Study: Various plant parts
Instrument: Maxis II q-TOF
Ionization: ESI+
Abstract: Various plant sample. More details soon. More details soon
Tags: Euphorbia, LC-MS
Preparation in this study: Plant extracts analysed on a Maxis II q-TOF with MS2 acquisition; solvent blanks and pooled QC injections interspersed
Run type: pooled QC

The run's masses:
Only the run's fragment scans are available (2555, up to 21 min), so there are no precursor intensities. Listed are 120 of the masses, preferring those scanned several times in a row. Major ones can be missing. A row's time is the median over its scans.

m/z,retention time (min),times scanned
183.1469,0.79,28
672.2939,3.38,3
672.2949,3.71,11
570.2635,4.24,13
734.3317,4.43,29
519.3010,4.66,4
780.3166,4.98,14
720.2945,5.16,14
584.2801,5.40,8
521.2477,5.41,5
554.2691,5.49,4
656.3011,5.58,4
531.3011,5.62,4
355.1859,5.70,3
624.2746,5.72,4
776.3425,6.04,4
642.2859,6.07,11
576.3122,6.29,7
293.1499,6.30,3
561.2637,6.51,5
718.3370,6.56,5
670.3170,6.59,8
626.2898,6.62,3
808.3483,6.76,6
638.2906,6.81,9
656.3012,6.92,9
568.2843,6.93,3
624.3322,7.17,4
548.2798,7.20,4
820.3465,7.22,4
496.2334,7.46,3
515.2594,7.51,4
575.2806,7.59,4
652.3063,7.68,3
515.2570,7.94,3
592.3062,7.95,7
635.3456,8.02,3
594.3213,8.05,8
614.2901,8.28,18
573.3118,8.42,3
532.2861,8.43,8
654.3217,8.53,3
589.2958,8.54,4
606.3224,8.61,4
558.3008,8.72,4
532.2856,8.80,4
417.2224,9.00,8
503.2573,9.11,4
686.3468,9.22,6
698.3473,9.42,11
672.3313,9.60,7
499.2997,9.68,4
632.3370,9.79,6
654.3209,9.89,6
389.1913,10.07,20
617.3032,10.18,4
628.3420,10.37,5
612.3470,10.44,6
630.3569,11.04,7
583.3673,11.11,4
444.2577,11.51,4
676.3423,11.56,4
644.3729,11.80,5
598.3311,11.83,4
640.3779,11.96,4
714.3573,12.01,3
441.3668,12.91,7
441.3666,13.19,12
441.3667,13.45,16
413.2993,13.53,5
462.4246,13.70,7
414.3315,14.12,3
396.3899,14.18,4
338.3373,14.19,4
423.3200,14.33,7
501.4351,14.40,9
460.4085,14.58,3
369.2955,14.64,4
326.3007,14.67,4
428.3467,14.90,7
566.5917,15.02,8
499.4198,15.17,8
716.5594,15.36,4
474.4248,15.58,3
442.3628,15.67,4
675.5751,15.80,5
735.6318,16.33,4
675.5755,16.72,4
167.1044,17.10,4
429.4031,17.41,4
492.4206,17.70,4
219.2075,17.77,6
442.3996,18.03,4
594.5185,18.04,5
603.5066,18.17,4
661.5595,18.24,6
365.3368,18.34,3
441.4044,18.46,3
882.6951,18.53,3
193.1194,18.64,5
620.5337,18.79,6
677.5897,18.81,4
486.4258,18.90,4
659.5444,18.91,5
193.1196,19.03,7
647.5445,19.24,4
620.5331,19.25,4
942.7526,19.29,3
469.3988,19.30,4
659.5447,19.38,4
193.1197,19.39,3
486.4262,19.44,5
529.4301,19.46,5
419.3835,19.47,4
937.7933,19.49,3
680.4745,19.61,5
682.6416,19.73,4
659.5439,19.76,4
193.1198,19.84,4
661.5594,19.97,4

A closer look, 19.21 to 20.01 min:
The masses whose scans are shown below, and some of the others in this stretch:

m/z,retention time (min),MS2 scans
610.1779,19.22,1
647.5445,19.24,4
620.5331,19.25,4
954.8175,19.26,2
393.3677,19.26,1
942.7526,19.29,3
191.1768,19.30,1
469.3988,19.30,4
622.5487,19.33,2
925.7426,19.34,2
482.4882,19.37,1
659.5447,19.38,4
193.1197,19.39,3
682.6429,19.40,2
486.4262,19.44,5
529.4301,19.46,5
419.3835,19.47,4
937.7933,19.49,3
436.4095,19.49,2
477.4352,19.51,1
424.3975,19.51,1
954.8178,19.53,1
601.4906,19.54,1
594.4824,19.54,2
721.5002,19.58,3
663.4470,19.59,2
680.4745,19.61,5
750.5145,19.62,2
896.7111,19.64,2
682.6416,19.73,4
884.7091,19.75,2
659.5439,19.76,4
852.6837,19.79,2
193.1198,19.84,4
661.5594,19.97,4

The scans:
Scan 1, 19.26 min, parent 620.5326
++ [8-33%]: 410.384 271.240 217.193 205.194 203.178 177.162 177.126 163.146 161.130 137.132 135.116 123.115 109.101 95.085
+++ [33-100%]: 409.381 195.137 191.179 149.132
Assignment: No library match. Ranked ion formulas (unconfirmed): C42H70NO2+ 0.09.

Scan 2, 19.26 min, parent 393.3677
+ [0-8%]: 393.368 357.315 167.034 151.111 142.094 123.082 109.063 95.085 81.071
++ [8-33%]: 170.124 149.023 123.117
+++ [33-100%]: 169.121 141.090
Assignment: Best ion formula, uncertain: C26H49O2+. A better scan would help confirm this.
Annotated peaks: 393.368: precursor | 169.121: C10H17O2+ | 151.111: C10H15O+ | 141.090: C8H13O2+ | 123.117: C9H15+ | 123.082: C8H11O+ | 95.085: C7H11+ | 81.071: C6H9+

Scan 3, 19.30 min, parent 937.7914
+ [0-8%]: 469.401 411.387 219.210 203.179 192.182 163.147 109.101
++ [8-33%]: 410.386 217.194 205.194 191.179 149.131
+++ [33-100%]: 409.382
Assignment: Best ion formula, uncertain: C64H105O4+.
Annotated peaks: 469.401: C32H53O2+ | 409.382: C30H49+ | 219.210: C16H27+ | 217.194: C16H25+ | 205.194: C15H25+ | 203.179: C15H23+ | 191.179: C14H23+ | 163.147: C12H19+ | 149.131: C11H17+
Ranked candidates for C32H52O2 [2M+H]+: CC(=O)OC1CCC2(C)C(CCC3(C)C2CC=C2C4C(C)C(C)CCC4(C)CCC23C)C1(C)C, p=0.09 | beta-amyrin acetate, CC(=O)OC1CCC2(C)C(CCC3(C)C2CC=C2C4CC(C)(C)CCC4(C)CCC23C)C1(C)C, p=0.06 | something else, p=0.85

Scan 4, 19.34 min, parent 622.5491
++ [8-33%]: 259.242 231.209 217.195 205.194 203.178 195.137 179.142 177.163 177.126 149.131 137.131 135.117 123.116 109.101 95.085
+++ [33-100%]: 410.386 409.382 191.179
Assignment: Ion C42H72NO2+, likely [M+NH4]+ of C42H68O2; structure open. Likely class: Prenol lipids.
Annotated peaks: 409.382: C30H49+ | 259.242: C19H31+ | 231.209: C17H27+ | 217.195: C16H25+ | 205.194: C15H25+ | 203.178: C15H23+ | 195.137: C12H19O2+ | 191.179: C14H23+ | 179.142: C12H19O+ | 177.163: C13H21+ | 177.126: C12H17O+ | 149.131: C11H17+ | 137.131: C10H17+ | 135.117: C10H15+ | 123.116: C9H15+ | 109.101: C8H13+ | 95.085: C7H11+

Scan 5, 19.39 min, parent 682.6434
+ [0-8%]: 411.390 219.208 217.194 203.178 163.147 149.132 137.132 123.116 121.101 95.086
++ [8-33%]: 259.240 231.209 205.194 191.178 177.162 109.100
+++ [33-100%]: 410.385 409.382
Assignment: Ion C46H84NO2+, likely [M+NH4]+ of C46H80O2; structure open.
Annotated peaks: 409.382: C30H49+ | 259.240: C19H31+ | 231.209: C17H27+ | 219.208: C16H27+ | 217.194: C16H25+ | 205.194: C15H25+ | 203.178: C15H23+ | 191.178: C14H23+ | 177.162: C13H21+ | 149.132: C11H17+ | 137.132: C10H17+ | 123.116: C9H15+ | 109.100: C8H13+ | 95.086: C7H11+

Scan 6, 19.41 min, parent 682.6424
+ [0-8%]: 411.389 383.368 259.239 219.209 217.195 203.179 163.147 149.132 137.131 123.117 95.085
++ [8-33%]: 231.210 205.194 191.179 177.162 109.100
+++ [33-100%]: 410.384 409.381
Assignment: Ion C46H84NO2+, likely [M+NH4]+ of C46H80O2; structure open.
Annotated peaks: 409.381: C30H49+ | 383.368: C28H47+ | 259.239: C19H31+ | 231.210: C17H27+ | 219.209: C16H27+ | 217.195: C16H25+ | 205.194: C15H25+ | 203.179: C15H23+ | 191.179: C14H23+ | 177.162: C13H21+ | 163.147: C12H19+ | 149.132: C11H17+ | 137.131: C10H17+ | 123.117: C9H15+ | 109.100: C8H13+ | 95.085: C7H11+

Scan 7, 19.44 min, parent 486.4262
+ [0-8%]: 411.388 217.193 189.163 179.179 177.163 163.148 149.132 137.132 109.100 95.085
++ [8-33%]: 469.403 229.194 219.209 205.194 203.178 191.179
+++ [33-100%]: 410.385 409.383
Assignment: Ion C32H56NO2+, likely [M+NH4]+ of C32H52O2; structure open. Likely class: Prenol lipids.
Annotated peaks: 469.403: C32H53O2+ | 409.383: C30H49+ | 229.194: C17H25+ | 219.209: C16H27+ | 217.193: C16H25+ | 205.194: C15H25+ | 203.178: C15H23+ | 191.179: C14H23+ | 189.163: C14H21+ | 177.163: C13H21+ | 149.132: C11H17+ | 137.132: C10H17+ | 109.100: C8H13+
Ranked candidates for C32H52O2 [M+NH4]+: lupeol acetate, C=C(C)C1CCC2(C)CCC3(C)C(CCC4C5(C)CCC(OC(C)=O)C(C)(C)C5CCC43C)C12, p=0.19 | taraxasterol acetate, C=C1CCC2(C)CCC3(C)C(CCC4C5(C)CCC(OC(C)=O)C(C)(C)C5CCC43C)C2C1C, p=0.12 | Germanicol acetate, CC(=O)OC1CCC2(C)C(CCC3(C)C2CCC2C4=CC(C)(C)CCC4(C)CCC23C)C1(C)C, p=0.09 | something else, p=0.60

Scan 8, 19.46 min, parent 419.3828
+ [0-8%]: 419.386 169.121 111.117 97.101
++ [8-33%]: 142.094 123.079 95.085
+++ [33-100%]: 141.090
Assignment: Best ion formula, uncertain: C28H51O2+. A better scan would help confirm this.
Annotated peaks: 419.386: precursor | 169.121: C10H17O2+ | 141.090: C8H13O2+ | 123.079: C8H11O+ | 97.101: C7H13+ | 95.085: C7H11+
Ranked candidates for C28H50O2 [M+H]+: [(Z)-octadec-9-enyl] 3-cyclohexyl-2-methylprop-2-enoate, CCCCCCCCC=CCCCCCCCCOC(=O)C(C)=CC1CCCCC1, p=0.10 | CCCCCCCCC=CCCCCCCCCOC(=O)C1C(C=C(C)C)C1(C)C (in silico), p=0.06 | something else, p=0.84

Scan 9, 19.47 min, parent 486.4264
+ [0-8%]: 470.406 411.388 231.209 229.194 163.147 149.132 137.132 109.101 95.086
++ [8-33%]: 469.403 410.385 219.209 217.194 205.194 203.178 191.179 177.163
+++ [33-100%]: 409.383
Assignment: Ion C32H56NO2+, likely [M+NH4]+ of C32H52O2; structure open. Likely class: Prenol lipids.
Annotated peaks: 469.403: C32H53O2+ | 409.383: C30H49+ | 231.209: C17H27+ | 229.194: C17H25+ | 219.209: C16H27+ | 217.194: C16H25+ | 205.194: C15H25+ | 203.178: C15H23+ | 191.179: C14H23+ | 177.163: C13H21+ | 163.147: C12H19+ | 149.132: C11H17+ | 109.101: C8H13+ | 95.086: C7H11+
Ranked candidates for C32H52O2 [M+NH4]+: lupeol acetate, C=C(C)C1CCC2(C)CCC3(C)C(CCC4C5(C)CCC(OC(C)=O)C(C)(C)C5CCC43C)C12, p=0.19 | taraxasterol acetate, C=C1CCC2(C)CCC3(C)C(CCC4C5(C)CCC(OC(C)=O)C(C)(C)C5CCC43C)C2C1C, p=0.12 | Germanicol acetate, CC(=O)OC1CCC2(C)C(CCC3(C)C2CCC2C4=CC(C)(C)CCC4(C)CCC23C)C1(C)C, p=0.09 | something else, p=0.60

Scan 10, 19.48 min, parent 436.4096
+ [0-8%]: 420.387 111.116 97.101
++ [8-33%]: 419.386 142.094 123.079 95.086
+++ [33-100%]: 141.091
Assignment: Composition C28H54NO2+; not identified further.
Annotated peaks: 419.386: C28H51O2+ | 141.091: C8H13O2+ | 123.079: C8H11O+ | 97.101: C7H13+ | 95.086: C7H11+

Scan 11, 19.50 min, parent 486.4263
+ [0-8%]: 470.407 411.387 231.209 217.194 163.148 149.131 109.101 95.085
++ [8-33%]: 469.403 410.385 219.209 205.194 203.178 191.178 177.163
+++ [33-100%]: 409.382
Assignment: Ion C32H56NO2+, likely [M+NH4]+ of C32H52O2; structure open. Likely class: Prenol lipids.
Annotated peaks: 469.403: C32H53O2+ | 409.382: C30H49+ | 219.209: C16H27+ | 217.194: C16H25+ | 205.194: C15H25+ | 203.178: C15H23+ | 191.178: C14H23+ | 177.163: C13H21+ | 163.148: C12H19+ | 149.131: C11H17+ | 109.101: C8H13+
Ranked candidates for C32H52O2 [M+NH4]+: lupeol acetate, C=C(C)C1CCC2(C)CCC3(C)C(CCC4C5(C)CCC(OC(C)=O)C(C)(C)C5CCC43C)C12, p=0.19 | taraxasterol acetate, C=C1CCC2(C)CCC3(C)C(CCC4C5(C)CCC(OC(C)=O)C(C)(C)C5CCC43C)C2C1C, p=0.12 | Germanicol acetate, CC(=O)OC1CCC2(C)C(CCC3(C)C2CCC2C4=CC(C)(C)CCC4(C)CCC23C)C1(C)C, p=0.09 | something else, p=0.60

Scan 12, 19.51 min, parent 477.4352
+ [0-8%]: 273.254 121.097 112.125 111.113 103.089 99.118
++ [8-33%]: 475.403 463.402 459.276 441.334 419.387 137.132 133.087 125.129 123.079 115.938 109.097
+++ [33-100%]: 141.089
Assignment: Best ion formula, uncertain: C30H57N2O2+. Another ion of the same compound would help confirm this. Much of the strong signal is not assigned to this ion.

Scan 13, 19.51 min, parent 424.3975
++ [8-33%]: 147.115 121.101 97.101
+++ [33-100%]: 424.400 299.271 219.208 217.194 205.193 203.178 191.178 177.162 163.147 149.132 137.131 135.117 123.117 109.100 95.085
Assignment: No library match. Ranked ion formulas (unconfirmed): C30H50N+ 0.43. Fragments with one fitting formula: 135.117 C10H15+, 97.101 C7H13+.

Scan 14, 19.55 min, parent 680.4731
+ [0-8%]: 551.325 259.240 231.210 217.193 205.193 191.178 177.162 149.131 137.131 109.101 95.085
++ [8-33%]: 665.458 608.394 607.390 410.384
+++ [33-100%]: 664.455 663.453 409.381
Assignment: Best ion formula, uncertain: C42H67NO4P+. A better scan would help confirm this.
Annotated peaks: 664.455: C41H63NO4P+ | 663.453: C42H64O4P+ | 607.390: C38H56O4P+ | 551.325: C34H48O4P+ | 409.381: C30H49+ | 259.240: C19H31+ | 231.210: C17H27+ | 217.193: C16H25+ | 205.193: C15H25+ | 191.178: C14H23+ | 177.162: C13H21+ | 95.085: C7H11+

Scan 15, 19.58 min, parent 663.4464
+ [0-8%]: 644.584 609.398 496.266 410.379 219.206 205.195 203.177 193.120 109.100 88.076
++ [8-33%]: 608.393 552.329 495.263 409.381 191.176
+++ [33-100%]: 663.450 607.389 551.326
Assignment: [M+H]+ of C42H63O4P; best candidate, uncertain: Tris(2,4-di-tert-butylphenyl)phosphate, CC(C)(C)c1ccc(OP(=O)(Oc2ccc(C(C)(C)C)cc2C(C)(C)C)Oc2ccc(C(C)(C)C)cc2C(C)(C)C)c(C(C)(C)C)c1. A better scan would help confirm this.
Annotated peaks: 663.450: precursor | 607.389: C38H56O4P+ | 551.326: C34H48O4P+ | 495.263: C30H40O4P+ | 409.381: C30H49+ | 205.195: C15H25+ | 203.177: C15H23+ | 109.100: C8H13+
Ranked candidates for C42H63O4P [M+H]+: Tris(2,4-di-tert-butylphenyl)phosphate, CC(C)(C)c1ccc(OP(=O)(Oc2ccc(C(C)(C)C)cc2C(C)(C)C)Oc2ccc(C(C)(C)C)cc2C(C)(C)C)c(C(C)(C)C)c1, p=0.61 | something else, p=0.39

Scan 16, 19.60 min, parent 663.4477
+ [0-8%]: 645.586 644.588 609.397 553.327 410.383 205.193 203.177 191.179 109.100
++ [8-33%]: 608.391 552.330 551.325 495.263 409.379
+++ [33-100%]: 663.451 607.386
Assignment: Level 3: C42H63O4P | [M+H]+ | Tris(2,4-di-tert-butylphenyl)phosphate or isomer | CC(C)(C)c1ccc(OP(=O)(Oc2ccc(C(C)(C)C)cc2C(C)(C)C)Oc2ccc(C(C)(C)C)cc2C(C)(C)C)c(C(C)(C)C)c1. (Organic acids and derivatives / Organic phosphoric acids and derivatives).
Annotated peaks: 663.451: precursor | 607.386: C38H56O4P+ | 551.325: C34H48O4P+ | 495.263: C30H40O4P+

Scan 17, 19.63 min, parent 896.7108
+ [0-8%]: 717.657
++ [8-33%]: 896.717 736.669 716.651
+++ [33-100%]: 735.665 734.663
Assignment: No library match. No confident formula. Neutral losses: C6H10O5 to 734.663, C6H12O6 to 716.651.

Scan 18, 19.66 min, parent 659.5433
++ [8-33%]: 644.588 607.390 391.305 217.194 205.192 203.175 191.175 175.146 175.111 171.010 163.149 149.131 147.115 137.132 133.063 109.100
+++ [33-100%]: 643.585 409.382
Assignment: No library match. No confident formula. Fragments with one fitting formula: 163.149 C12H19+.

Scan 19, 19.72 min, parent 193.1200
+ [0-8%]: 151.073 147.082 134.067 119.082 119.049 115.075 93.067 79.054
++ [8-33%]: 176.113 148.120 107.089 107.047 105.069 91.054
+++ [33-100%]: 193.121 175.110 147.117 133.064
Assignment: Composition C12H17O2+; not identified further.
Annotated peaks: 193.121: precursor | 175.110: C12H15O+ | 151.073: C9H11O2+ | 147.117: C11H15+ | 133.064: C9H9O+ | 119.049: C8H7O+ | 115.075: C6H11O2+ | 107.047: C7H7O+ | 105.069: C8H9+ | 91.054: C7H7+ | 79.054: C6H7+

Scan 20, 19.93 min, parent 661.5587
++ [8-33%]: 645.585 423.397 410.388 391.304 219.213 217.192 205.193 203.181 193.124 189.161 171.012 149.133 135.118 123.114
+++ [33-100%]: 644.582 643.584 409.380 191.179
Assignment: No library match. No confident formula. Fragments with one fitting formula: 149.133 C11H17+, 135.118 C10H15+.

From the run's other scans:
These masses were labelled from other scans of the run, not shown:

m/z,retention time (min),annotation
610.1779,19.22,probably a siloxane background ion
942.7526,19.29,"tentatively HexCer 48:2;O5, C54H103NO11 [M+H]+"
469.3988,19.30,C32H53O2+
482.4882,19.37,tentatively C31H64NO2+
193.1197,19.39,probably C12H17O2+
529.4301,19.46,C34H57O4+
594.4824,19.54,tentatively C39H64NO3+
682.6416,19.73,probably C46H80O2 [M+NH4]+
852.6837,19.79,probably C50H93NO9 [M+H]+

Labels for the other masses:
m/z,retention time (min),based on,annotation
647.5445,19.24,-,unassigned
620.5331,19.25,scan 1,unassigned
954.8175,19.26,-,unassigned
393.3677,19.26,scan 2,tentatively C26H49O2+
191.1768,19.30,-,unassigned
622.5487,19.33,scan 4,probably C42H68O2 [M+NH4]+
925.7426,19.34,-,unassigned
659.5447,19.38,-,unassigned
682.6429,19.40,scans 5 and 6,probably C46H80O2 [M+NH4]+
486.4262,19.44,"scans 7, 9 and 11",probably C32H52O2 [M+NH4]+
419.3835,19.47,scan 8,tentatively C28H51O2+
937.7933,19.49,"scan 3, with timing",probably [2M+H]+ of the molecule that gives 486.4262 (C32H52O2)
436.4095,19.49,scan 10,C28H54NO2+
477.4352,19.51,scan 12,tentatively C30H57N2O2+ (the spectrum may be mixed)
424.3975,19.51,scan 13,unassigned
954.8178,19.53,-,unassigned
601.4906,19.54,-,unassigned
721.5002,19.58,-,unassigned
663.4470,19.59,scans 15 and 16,"tentatively Tris(2,4-di-tert-butylphenyl)phosphate, C42H63O4P [M+H]+, usually a lab contaminant"
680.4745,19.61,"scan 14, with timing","probably [M+NH4]+ of the molecule that gives 663.4470 (tentatively Tris(2,4-di-tert-butylphenyl)phosphate), usually a lab contaminant"
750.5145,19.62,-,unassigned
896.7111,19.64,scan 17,unassigned
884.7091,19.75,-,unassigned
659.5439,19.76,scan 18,unassigned
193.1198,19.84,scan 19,C12H17O2+
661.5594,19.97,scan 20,unassigned

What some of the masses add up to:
- At 19.44 min, 2 masses probably come from one molecule, C32H52O2: 486.4262 [M+NH4]+ and 937.7933 [2M+H]+.
- At 19.59 min, 2 masses probably come from one molecule, tentatively Tris(2,4-di-tert-butylphenyl)phosphate (C42H63O4P), usually a lab contaminant: 663.4470 [M+H]+ and 680.4745 [M+NH4]+.